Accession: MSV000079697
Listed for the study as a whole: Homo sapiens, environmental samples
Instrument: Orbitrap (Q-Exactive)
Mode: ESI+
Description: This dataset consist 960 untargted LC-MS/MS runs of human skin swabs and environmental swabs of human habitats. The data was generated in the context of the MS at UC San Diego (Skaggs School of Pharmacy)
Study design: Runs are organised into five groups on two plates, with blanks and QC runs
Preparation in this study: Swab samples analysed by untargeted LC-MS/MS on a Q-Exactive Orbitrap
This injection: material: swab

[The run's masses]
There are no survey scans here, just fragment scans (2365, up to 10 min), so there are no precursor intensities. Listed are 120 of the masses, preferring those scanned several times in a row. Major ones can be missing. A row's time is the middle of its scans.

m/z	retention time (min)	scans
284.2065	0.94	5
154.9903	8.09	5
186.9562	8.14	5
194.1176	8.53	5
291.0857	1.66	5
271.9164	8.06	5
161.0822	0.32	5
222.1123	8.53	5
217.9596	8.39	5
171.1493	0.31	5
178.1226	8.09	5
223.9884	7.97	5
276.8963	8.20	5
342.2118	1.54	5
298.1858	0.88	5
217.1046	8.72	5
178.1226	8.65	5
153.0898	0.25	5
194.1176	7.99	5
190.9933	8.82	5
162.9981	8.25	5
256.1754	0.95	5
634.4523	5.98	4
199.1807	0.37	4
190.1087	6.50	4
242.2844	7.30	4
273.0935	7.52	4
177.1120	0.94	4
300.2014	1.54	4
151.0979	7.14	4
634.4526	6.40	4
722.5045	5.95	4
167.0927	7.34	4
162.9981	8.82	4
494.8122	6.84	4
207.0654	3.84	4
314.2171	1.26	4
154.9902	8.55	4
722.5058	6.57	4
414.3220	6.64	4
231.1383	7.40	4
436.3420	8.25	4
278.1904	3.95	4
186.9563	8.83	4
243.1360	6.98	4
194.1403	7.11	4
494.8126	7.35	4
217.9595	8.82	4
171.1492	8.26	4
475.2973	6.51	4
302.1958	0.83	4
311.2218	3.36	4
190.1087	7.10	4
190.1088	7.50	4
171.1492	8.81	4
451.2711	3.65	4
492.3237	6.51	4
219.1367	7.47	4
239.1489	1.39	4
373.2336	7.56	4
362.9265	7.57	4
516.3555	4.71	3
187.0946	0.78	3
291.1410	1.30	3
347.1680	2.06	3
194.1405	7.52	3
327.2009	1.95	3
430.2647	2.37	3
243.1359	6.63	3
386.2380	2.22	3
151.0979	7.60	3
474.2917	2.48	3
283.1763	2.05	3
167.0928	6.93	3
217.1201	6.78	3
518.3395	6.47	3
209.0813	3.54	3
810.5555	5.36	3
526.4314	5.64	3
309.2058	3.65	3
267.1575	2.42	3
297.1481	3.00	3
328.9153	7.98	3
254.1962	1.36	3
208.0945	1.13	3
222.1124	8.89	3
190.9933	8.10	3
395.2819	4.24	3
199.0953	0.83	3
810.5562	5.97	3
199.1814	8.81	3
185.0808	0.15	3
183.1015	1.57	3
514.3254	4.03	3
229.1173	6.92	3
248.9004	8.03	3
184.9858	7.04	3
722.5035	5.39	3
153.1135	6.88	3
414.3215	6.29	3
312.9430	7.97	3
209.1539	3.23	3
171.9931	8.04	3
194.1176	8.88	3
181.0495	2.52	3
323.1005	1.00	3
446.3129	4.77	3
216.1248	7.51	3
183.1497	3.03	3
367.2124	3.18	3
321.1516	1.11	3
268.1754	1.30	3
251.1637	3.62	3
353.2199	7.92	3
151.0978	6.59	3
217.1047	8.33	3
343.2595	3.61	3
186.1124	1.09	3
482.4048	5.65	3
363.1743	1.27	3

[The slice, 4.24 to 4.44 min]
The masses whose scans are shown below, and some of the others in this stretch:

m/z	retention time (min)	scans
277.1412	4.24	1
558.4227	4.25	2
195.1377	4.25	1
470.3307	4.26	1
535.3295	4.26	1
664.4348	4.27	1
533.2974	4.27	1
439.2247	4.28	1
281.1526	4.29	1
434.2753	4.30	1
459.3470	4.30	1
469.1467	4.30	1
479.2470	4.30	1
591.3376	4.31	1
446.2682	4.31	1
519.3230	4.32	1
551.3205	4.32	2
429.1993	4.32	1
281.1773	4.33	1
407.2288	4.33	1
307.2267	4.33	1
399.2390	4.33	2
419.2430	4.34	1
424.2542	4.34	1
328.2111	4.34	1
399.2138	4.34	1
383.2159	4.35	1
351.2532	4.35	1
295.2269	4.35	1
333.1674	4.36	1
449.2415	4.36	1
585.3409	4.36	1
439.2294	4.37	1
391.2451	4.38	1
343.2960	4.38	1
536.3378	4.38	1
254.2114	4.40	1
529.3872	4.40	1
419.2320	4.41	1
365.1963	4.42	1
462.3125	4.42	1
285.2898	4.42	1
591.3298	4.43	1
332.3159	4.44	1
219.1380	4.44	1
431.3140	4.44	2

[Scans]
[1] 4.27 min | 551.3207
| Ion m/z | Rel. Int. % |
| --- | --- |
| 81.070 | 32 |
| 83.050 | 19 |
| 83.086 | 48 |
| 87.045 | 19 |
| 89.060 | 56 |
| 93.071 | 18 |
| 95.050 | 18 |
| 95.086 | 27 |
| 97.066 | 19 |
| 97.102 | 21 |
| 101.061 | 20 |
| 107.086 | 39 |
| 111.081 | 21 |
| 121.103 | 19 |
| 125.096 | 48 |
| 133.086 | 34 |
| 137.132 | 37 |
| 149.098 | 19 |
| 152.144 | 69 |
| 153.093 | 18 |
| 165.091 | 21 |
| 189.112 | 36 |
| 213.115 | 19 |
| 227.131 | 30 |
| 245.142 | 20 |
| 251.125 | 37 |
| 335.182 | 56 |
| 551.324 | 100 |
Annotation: Low-mass fragments fit 152.144 C10H18N+, 137.132 C10H17+, 125.096 C8H13O+, 111.081 C7H11O+, 107.086 C8H11+, 97.102 C7H13+, 95.086 C7H11+, 89.060 C4H9O2+, 83.086 C6H11+, 81.070 C6H9+. Possible markers: 89.060 (polyethylene glycol unit).

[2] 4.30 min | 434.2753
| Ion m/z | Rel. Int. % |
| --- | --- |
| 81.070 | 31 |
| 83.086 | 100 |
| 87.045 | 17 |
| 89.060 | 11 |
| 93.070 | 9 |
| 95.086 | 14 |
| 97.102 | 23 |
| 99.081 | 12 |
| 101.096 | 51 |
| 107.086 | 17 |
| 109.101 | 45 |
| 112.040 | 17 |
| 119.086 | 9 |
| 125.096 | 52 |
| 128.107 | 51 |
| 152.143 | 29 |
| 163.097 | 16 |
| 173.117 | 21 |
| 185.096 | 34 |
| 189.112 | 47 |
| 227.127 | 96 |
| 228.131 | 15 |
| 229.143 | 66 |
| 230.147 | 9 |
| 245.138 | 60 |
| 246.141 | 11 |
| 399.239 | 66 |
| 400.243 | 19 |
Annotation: Ion formula C21H40NO8+; adduct and structure open.
Peak assignments:
- m/z 81.070 C6H9+
- m/z 83.086 C6H11+
- m/z 87.045 C4H7O2+
- m/z 89.060 C4H9O2+
- m/z 93.070 C7H9+
- m/z 95.086 C7H11+
- m/z 97.102 C7H13+
- m/z 99.081 C6H11O+
- m/z 101.096 C6H13O+
- m/z 107.086 C8H11+
- m/z 109.101 C8H13+
- m/z 119.086 C9H11+
- m/z 125.096 C8H13O+
- m/z 152.143 C10H18N+
- m/z 163.097 C7H15O4+
- m/z 173.117 C9H17O3+
- m/z 185.096 C13H13O+
- m/z 189.112 C9H17O4+
- m/z 227.127 C12H19O4+
- m/z 229.143 C12H21O4+
- m/z 245.138 C12H21O5+
- m/z 399.239 C21H35O7+

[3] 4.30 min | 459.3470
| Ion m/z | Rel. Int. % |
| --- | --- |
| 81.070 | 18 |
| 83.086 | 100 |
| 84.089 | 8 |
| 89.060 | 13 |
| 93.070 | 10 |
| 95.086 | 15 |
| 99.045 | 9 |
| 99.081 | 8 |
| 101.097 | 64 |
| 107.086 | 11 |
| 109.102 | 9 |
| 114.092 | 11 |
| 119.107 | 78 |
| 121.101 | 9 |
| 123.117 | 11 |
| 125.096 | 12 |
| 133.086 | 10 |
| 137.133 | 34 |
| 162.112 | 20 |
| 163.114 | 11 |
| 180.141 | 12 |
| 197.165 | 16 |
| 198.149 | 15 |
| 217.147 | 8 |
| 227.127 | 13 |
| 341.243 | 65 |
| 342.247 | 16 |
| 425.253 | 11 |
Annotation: Low-mass fragments fit 137.133 C10H17+, 125.096 C8H13O+, 123.117 C9H15+, 121.101 C9H13+, 119.107 C6H15O2+, 114.092 C6H12NO+, 109.102 C8H13+, 107.086 C8H11+, 101.097 C6H13O+, 99.081 C6H11O+, 99.045 C5H7O2+, 95.086 C7H11+, 93.070 C7H9+, 89.060 C4H9O2+, 83.086 C6H11+, 81.070 C6H9+.

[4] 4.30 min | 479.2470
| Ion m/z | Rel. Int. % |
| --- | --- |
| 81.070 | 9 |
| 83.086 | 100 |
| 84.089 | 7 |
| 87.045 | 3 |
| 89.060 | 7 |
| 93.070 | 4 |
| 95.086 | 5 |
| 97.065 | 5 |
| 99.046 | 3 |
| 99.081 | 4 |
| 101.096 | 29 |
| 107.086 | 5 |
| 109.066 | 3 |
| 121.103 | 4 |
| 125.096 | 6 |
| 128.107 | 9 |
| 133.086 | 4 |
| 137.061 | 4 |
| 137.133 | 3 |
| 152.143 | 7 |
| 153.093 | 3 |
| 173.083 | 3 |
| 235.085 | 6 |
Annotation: Low-mass fragments fit 152.143 C10H18N+, 128.107 C7H14NO+, 125.096 C8H13O+, 101.096 C6H13O+, 97.065 C6H9O+, 89.060 C4H9O2+, 83.086 C6H11+, 81.070 C6H9+.

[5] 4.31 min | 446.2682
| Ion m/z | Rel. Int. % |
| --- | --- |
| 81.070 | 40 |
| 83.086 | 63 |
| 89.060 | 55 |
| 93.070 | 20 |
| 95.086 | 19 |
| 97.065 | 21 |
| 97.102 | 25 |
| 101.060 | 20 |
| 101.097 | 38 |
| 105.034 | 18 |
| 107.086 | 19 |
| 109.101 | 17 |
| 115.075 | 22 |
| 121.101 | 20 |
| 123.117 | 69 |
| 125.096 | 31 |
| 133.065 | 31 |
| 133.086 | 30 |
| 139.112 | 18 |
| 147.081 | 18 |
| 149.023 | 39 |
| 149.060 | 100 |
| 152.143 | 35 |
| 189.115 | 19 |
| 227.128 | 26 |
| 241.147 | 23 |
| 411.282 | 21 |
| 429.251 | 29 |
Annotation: Low-mass fragments fit 152.143 C10H18N+, 125.096 C8H13O+, 123.117 C9H15+, 121.101 C9H13+, 115.075 C6H11O2+, 109.101 C8H13+, 107.086 C8H11+, 101.097 C6H13O+, 101.060 C5H9O2+, 97.102 C7H13+, 97.065 C6H9O+, 95.086 C7H11+, 93.070 C7H9+, 89.060 C4H9O2+, 83.086 C6H11+, 81.070 C6H9+. Possible markers: 89.060 (polyethylene glycol unit).

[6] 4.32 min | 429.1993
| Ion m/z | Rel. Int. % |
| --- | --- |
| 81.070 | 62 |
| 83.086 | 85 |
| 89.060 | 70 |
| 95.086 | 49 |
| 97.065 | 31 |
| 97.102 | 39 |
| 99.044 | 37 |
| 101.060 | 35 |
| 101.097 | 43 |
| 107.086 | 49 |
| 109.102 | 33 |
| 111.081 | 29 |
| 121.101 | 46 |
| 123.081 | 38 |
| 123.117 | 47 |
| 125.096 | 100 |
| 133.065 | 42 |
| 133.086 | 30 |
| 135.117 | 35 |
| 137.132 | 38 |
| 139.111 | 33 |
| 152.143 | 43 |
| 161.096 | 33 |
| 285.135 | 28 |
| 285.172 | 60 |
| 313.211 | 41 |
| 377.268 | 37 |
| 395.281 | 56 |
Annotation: Low-mass fragments fit 152.143 C10H18N+, 137.132 C10H17+, 135.117 C10H15+, 125.096 C8H13O+, 123.117 C9H15+, 123.081 C8H11O+, 121.101 C9H13+, 111.081 C7H11O+, 109.102 C8H13+, 107.086 C8H11+, 101.097 C6H13O+, 101.060 C5H9O2+, 99.044 C5H7O2+, 97.102 C7H13+, 97.065 C6H9O+, 95.086 C7H11+, 89.060 C4H9O2+, 83.086 C6H11+, 81.070 C6H9+. Possible markers: 89.060 (polyethylene glycol unit).

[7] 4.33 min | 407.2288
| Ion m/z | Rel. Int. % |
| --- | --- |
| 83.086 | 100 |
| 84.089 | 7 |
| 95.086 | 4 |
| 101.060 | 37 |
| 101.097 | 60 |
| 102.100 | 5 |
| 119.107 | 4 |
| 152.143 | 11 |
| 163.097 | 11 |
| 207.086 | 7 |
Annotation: Tentative formulas, best first: C20H31N4O5+, score 0.17; C19H35O9+, score 0.16. Low-mass fragments fit 152.143 C10H18N+, 101.097 C6H13O+, 101.060 C5H9O2+, 83.086 C6H11+.

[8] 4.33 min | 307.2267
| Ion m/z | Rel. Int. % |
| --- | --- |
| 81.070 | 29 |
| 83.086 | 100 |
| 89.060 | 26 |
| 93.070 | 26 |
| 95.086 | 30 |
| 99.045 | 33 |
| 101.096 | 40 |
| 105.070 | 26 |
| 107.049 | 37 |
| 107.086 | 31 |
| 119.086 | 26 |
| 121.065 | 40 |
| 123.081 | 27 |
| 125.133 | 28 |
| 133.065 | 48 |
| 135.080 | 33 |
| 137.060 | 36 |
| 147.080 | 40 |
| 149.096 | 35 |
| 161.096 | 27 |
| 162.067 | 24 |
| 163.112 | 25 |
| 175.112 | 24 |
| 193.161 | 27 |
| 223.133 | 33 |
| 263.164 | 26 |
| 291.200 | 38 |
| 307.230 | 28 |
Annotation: C19H31O3+; most likely C19H30O3 as [M+H]+. No structure assigned.
Peak assignments:
- m/z 81.070 C6H9+
- m/z 83.086 C6H11+
- m/z 93.070 C7H9+
- m/z 95.086 C7H11+
- m/z 99.045 C5H7O2+
- m/z 101.096 C6H13O+
- m/z 105.070 C8H9+
- m/z 107.049 C7H7O+
- m/z 107.086 C8H11+
- m/z 119.086 C9H11+
- m/z 121.065 C8H9O+
- m/z 123.081 C8H11O+
- m/z 125.133 C9H17+
- m/z 133.065 C9H9O+
- m/z 135.080 C9H11O+
- m/z 137.060 C8H9O2+
- m/z 147.080 C10H11O+
- m/z 149.096 C10H13O+
- m/z 161.096 C11H13O+
- m/z 162.067 C10H10O2+•
- m/z 163.112 C11H15O+
- m/z 175.112 C12H15O+
- m/z 223.133 C13H19O3+
- m/z 263.164 C16H23O3+
- m/z 307.230 precursor

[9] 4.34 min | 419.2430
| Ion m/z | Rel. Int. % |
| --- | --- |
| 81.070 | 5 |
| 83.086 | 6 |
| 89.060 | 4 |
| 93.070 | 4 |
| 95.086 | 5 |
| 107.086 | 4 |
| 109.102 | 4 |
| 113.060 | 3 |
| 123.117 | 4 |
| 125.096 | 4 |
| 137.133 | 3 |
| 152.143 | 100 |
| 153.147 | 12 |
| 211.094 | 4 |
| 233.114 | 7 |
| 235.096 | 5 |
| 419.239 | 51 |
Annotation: Low-mass fragments fit 152.143 C10H18N+, 95.086 C7H11+, 83.086 C6H11+, 81.070 C6H9+.

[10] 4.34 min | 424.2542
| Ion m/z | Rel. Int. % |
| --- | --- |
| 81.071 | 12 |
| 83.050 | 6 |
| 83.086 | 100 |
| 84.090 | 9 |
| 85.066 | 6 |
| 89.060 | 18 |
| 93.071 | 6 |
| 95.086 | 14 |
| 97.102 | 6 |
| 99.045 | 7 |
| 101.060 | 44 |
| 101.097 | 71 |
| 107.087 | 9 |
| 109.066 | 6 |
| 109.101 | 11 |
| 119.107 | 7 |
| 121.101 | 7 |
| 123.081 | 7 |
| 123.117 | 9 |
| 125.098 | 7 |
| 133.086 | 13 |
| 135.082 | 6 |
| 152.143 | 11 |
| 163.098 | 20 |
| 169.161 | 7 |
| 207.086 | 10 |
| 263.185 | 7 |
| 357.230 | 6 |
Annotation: Tentative formulas, best first: C19H38NO9+, score 0.69. Top candidate: [M+NH4]+ of C19H34O9. If C19H38NO9+: assigned product ions: 263.185 C13H27O5+, 207.086 C8H15O6+, 152.143 C10H18N+, 123.117 C9H15+, 123.081 C8H11O+, 121.101 C9H13+, 119.107 C6H15O2+, 109.101 C8H13+, 101.097 C6H13O+, 101.060 C5H9O2+, 99.045 C5H7O2+, 95.086 C7H11+, 89.060 C4H9O2+, 83.086 C6H11+, 81.071 C6H9+.

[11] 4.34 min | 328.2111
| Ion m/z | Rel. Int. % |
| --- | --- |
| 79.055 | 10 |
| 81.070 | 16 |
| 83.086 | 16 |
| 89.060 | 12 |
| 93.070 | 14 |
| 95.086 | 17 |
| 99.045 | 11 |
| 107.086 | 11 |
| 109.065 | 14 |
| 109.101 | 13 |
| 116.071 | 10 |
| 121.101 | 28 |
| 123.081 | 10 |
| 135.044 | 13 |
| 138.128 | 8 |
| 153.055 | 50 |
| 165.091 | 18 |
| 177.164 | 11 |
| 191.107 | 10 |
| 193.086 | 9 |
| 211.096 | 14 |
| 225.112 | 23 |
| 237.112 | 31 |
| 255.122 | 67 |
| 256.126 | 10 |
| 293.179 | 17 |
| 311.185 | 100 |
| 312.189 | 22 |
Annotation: C17H30NO5+; most likely C17H26O5 as [M+NH4]+. No structure assigned.
Peak assignments:
- m/z 79.055 C6H7+
- m/z 81.070 C6H9+
- m/z 83.086 C6H11+
- m/z 93.070 C7H9+
- m/z 95.086 C7H11+
- m/z 99.045 C5H7O2+
- m/z 107.086 C8H11+
- m/z 109.065 C7H9O+
- m/z 109.101 C8H13+
- m/z 121.101 C9H13+
- m/z 123.081 C8H11O+
- m/z 135.044 C8H7O2+
- m/z 153.055 C8H9O3+
- m/z 165.091 C10H13O2+
- m/z 177.164 C13H21+
- m/z 211.096 C11H15O4+
- m/z 225.112 C12H17O4+
- m/z 255.122 C13H19O5+
- m/z 311.185 C17H27O5+

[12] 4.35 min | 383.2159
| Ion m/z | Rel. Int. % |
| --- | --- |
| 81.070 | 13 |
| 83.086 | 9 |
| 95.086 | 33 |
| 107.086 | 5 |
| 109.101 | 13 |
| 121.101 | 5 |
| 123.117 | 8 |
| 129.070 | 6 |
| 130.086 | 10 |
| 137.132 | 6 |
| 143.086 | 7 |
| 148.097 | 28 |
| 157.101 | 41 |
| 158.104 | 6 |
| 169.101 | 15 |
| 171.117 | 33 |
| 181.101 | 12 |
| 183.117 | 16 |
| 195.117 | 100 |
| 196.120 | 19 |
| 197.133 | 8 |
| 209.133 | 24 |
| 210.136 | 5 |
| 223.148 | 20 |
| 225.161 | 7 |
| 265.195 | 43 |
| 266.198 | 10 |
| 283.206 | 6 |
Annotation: Low-mass fragments fit 171.117 C13H15+, 169.101 C13H13+, 157.101 C12H13+, 148.097 C6H14NO3+, 143.086 C11H11+, 137.132 C10H17+, 130.086 C6H12NO2+, 129.070 C10H9+, 123.117 C9H15+, 121.101 C9H13+, 109.101 C8H13+, 107.086 C8H11+, 95.086 C7H11+, 83.086 C6H11+, 81.070 C6H9+.

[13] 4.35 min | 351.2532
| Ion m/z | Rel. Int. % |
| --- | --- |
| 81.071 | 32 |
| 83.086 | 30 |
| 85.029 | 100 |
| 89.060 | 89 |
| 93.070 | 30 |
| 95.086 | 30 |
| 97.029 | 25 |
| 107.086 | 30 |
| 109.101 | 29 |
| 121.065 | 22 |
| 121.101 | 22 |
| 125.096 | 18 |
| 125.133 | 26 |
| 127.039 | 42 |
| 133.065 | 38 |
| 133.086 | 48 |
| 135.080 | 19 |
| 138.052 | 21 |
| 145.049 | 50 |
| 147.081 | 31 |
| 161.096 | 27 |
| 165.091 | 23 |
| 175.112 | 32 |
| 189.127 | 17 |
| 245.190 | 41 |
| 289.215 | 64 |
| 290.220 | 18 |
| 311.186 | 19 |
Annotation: Low-mass fragments fit 135.080 C9H11O+, 127.039 C6H7O3+, 125.133 C9H17+, 125.096 C8H13O+, 121.101 C9H13+, 121.065 C8H9O+, 109.101 C8H13+, 107.086 C8H11+, 97.029 C5H5O2+, 95.086 C7H11+, 93.070 C7H9+, 89.060 C4H9O2+, 85.029 C4H5O2+, 83.086 C6H11+, 81.071 C6H9+. Possible markers: 89.060 (polyethylene glycol unit).

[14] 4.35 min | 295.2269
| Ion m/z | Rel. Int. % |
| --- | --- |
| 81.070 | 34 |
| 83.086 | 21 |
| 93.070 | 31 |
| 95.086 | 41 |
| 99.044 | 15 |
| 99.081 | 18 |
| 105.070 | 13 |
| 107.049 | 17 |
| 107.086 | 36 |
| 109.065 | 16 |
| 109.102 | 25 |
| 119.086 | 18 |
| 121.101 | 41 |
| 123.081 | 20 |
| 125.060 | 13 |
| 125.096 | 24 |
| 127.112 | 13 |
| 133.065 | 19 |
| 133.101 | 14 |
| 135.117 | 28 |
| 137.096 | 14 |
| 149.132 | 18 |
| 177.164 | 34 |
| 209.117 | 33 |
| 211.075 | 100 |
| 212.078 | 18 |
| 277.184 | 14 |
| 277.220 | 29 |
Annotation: C18H31O3+; most likely C18H30O3 as [M+H]+. No structure assigned.
Peak assignments:
- m/z 81.070 C6H9+
- m/z 83.086 C6H11+
- m/z 93.070 C7H9+
- m/z 95.086 C7H11+
- m/z 99.044 C5H7O2+
- m/z 99.081 C6H11O+
- m/z 105.070 C8H9+
- m/z 107.049 C7H7O+
- m/z 107.086 C8H11+
- m/z 109.065 C7H9O+
- m/z 109.102 C8H13+
- m/z 119.086 C9H11+
- m/z 121.101 C9H13+
- m/z 123.081 C8H11O+
- m/z 125.060 C7H9O2+
- m/z 125.096 C8H13O+
- m/z 127.112 C8H15O+
- m/z 133.065 C9H9O+
- m/z 135.117 C10H15+
- m/z 137.096 C9H13O+
- m/z 149.132 C11H17+
- m/z 177.164 C13H21+
- m/z 209.117 C12H17O3+

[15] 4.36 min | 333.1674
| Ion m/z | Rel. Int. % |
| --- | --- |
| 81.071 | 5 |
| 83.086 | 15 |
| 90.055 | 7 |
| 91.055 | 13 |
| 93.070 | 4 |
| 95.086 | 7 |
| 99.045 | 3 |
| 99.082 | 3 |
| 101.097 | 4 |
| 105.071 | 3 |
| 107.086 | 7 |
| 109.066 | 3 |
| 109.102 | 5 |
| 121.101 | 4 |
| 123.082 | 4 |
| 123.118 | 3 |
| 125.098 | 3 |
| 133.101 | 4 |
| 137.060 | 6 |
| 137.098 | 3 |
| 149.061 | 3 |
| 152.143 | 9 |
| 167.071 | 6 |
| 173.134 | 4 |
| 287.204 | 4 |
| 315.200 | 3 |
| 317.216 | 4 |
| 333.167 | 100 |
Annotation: Elutes with scan 11, and the two masses fit one molecule, C17H26O5, as [M+NH4]+ there and [M+Na]+ here. That would make the ion C17H26NaO5+.

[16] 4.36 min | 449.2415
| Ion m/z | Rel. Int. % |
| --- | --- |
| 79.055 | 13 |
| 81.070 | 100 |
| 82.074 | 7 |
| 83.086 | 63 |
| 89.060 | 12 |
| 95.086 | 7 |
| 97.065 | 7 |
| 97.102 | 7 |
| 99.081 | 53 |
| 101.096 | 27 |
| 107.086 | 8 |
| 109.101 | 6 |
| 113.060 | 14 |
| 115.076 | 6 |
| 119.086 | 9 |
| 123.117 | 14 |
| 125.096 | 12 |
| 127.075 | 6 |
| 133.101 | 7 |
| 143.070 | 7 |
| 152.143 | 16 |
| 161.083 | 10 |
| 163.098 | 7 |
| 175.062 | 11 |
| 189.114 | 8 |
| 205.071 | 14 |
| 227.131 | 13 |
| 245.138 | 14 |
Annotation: Low-mass fragments fit 152.143 C10H18N+, 127.075 C7H11O2+, 125.096 C8H13O+, 123.117 C9H15+, 119.086 C9H11+, 115.076 C6H11O2+, 113.060 C6H9O2+, 109.101 C8H13+, 107.086 C8H11+, 101.096 C6H13O+, 99.081 C6H11O+, 97.102 C7H13+, 97.065 C6H9O+, 95.086 C7H11+, 89.060 C4H9O2+, 83.086 C6H11+, 81.070 C6H9+, 79.055 C6H7+.

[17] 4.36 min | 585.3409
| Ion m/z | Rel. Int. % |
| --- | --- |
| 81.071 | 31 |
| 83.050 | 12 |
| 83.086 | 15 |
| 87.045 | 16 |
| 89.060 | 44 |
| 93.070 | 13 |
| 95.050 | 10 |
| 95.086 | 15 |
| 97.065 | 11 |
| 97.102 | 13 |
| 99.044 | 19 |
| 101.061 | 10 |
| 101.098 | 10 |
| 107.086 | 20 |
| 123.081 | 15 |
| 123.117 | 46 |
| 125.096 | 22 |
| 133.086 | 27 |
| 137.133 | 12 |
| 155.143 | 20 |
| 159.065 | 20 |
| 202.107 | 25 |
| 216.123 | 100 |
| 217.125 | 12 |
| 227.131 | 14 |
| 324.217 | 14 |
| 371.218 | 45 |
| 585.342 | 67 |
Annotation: Low-mass fragments fit 155.143 C10H19O+, 137.133 C10H17+, 125.096 C8H13O+, 123.117 C9H15+, 123.081 C8H11O+, 107.086 C8H11+, 99.044 C5H7O2+, 97.102 C7H13+, 97.065 C6H9O+, 95.086 C7H11+, 93.070 C7H9+, 89.060 C4H9O2+, 87.045 C4H7O2+, 83.086 C6H11+, 83.050 C5H7O+, 81.071 C6H9+. Possible markers: 89.060 (polyethylene glycol unit).

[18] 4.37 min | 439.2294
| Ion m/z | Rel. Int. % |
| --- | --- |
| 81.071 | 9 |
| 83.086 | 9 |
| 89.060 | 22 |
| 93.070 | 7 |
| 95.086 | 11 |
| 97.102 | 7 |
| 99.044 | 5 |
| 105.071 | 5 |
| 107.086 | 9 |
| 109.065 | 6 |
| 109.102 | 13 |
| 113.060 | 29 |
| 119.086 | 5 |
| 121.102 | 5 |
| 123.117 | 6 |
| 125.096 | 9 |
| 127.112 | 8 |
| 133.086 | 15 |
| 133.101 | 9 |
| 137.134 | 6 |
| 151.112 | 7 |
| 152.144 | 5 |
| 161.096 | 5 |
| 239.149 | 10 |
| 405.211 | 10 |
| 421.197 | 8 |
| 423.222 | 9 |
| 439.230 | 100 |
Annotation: C21H36NaO8+; most likely C21H36O8 as [M+Na]+. No structure assigned. A better scan would help confirm this.
Peak assignments:
- m/z 81.071 C6H9+
- m/z 83.086 C6H11+
- m/z 89.060 C4H9O2+
- m/z 93.070 C7H9+
- m/z 95.086 C7H11+
- m/z 97.102 C7H13+
- m/z 99.044 C5H7O2+
- m/z 107.086 C8H11+
- m/z 109.065 C7H9O+
- m/z 109.102 C8H13+
- m/z 113.060 C6H9O2+
- m/z 119.086 C9H11+
- m/z 121.102 C9H13+
- m/z 123.117 C9H15+
- m/z 125.096 C8H13O+
- m/z 127.112 C8H15O+
- m/z 151.112 C10H15O+
- m/z 161.096 C11H13O+
- m/z 239.149 C10H23O6+
- m/z 439.230 precursor

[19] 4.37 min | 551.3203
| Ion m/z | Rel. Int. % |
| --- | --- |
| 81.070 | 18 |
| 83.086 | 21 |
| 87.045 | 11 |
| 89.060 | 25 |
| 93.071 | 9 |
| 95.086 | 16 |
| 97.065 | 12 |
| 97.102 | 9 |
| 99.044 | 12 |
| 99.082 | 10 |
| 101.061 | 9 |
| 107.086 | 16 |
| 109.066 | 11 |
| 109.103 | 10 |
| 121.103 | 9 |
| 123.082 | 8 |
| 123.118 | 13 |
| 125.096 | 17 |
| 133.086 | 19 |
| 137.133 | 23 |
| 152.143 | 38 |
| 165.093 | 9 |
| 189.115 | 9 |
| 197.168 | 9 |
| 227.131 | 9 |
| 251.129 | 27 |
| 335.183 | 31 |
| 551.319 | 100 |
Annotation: Low-mass fragments fit 152.143 C10H18N+, 137.133 C10H17+, 125.096 C8H13O+, 107.086 C8H11+, 99.044 C5H7O2+, 97.065 C6H9O+, 95.086 C7H11+, 89.060 C4H9O2+, 87.045 C4H7O2+, 83.086 C6H11+, 81.070 C6H9+. Possible markers: 89.060 (polyethylene glycol unit).

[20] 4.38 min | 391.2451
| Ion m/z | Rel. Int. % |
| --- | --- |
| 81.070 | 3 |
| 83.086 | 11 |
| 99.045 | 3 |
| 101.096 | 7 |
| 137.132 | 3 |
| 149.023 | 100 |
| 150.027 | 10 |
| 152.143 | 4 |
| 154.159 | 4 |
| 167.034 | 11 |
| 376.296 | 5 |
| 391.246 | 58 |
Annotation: Ion formula probably C21H36NaO5+.
Peak assignments:
- m/z 83.086 C6H11+
- m/z 101.096 C6H13O+
- m/z 149.023 C8H5O3+
- m/z 167.034 C8H7O4+
- m/z 391.246 precursor

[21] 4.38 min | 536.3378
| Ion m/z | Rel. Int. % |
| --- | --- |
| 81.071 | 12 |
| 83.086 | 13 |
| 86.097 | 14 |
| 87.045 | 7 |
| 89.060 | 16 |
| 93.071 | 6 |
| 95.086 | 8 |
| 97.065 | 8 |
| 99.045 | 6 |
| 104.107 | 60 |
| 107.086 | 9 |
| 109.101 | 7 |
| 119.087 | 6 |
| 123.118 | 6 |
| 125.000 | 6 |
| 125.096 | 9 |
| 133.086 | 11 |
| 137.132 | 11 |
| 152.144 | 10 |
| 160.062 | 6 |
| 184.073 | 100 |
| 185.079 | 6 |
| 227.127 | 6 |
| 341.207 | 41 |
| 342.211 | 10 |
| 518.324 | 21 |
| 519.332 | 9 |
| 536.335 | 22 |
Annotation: Low-mass fragments fit 152.144 C10H18N+, 137.132 C10H17+, 125.096 C8H13O+, 109.101 C8H13+, 107.086 C8H11+, 104.107 C5H14NO+, 97.065 C6H9O+, 95.086 C7H11+, 89.060 C4H9O2+, 87.045 C4H7O2+, 86.097 C5H12N+, 83.086 C6H11+, 81.071 C6H9+. Possible markers: 104.107 (choline), 89.060 (polyethylene glycol unit).

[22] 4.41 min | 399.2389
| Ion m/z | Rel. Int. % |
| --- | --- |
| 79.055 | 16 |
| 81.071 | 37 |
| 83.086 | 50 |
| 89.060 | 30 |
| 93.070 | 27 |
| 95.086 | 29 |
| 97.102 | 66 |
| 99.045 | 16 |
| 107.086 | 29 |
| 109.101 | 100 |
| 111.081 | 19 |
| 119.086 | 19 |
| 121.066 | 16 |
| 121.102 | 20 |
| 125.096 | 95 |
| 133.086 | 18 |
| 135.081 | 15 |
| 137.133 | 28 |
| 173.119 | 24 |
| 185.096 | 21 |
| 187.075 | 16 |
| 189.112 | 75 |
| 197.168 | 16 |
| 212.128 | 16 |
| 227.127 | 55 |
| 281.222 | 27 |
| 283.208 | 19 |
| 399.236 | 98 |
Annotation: Ion formula C21H35O7+; adduct and structure open.
Peak assignments:
- m/z 79.055 C6H7+
- m/z 81.071 C6H9+
- m/z 83.086 C6H11+
- m/z 89.060 C4H9O2+
- m/z 93.070 C7H9+
- m/z 95.086 C7H11+
- m/z 97.102 C7H13+
- m/z 99.045 C5H7O2+
- m/z 107.086 C8H11+
- m/z 109.101 C8H13+
- m/z 111.081 C7H11O+
- m/z 119.086 C9H11+
- m/z 121.102 C9H13+
- m/z 125.096 C8H13O+
- m/z 135.081 C9H11O+
- m/z 137.133 C10H17+
- m/z 185.096 C13H13O+
- m/z 187.075 C12H11O2+
- m/z 189.112 C9H17O4+
- m/z 227.127 C12H19O4+
- m/z 399.236 precursor

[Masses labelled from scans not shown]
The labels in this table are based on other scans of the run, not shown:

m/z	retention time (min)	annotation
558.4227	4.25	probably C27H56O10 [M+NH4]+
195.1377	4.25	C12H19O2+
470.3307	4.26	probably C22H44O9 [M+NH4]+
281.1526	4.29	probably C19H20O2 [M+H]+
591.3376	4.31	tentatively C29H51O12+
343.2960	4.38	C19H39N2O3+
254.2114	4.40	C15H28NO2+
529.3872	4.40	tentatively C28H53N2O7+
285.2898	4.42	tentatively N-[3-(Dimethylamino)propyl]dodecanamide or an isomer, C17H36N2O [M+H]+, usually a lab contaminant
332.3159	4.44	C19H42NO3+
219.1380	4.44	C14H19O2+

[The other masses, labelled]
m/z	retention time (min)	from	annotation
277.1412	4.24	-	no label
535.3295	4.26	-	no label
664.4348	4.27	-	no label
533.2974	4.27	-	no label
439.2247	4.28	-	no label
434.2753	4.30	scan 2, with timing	probably [M+NH4]+ of the molecule that gives 439.2294 (C21H36O8)
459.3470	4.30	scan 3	no label
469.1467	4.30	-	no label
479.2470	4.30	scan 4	no label
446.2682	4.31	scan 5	no label
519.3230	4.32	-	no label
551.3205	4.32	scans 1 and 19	no label
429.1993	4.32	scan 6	no label
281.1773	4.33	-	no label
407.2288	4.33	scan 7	no label
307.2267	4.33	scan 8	probably C19H30O3 [M+H]+
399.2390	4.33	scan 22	C21H35O7+
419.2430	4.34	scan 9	no label
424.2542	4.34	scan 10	no label
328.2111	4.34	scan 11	probably C17H26O5 [M+NH4]+
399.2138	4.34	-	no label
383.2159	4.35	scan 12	no label
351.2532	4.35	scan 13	no label
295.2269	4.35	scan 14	probably C18H30O3 [M+H]+
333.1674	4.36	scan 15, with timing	probably [M+Na]+ of the molecule that gives 328.2111 (C17H26O5)
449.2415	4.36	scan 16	no label
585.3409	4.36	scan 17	no label
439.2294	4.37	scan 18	probably C21H36O8 [M+Na]+
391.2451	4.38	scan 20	tentatively C21H36NaO5+
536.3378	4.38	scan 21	no label
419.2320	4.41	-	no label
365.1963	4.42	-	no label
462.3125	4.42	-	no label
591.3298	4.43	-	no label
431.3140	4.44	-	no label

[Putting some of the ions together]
- At 4.34 min, 2 masses probably come from one molecule, C17H26O5: 328.2111 [M+NH4]+ and 333.1674 [M+Na]+.
- At 4.37 min, 2 masses probably come from one molecule, C21H36O8: 439.2294 [M+Na]+ and 434.2753 [M+NH4]+.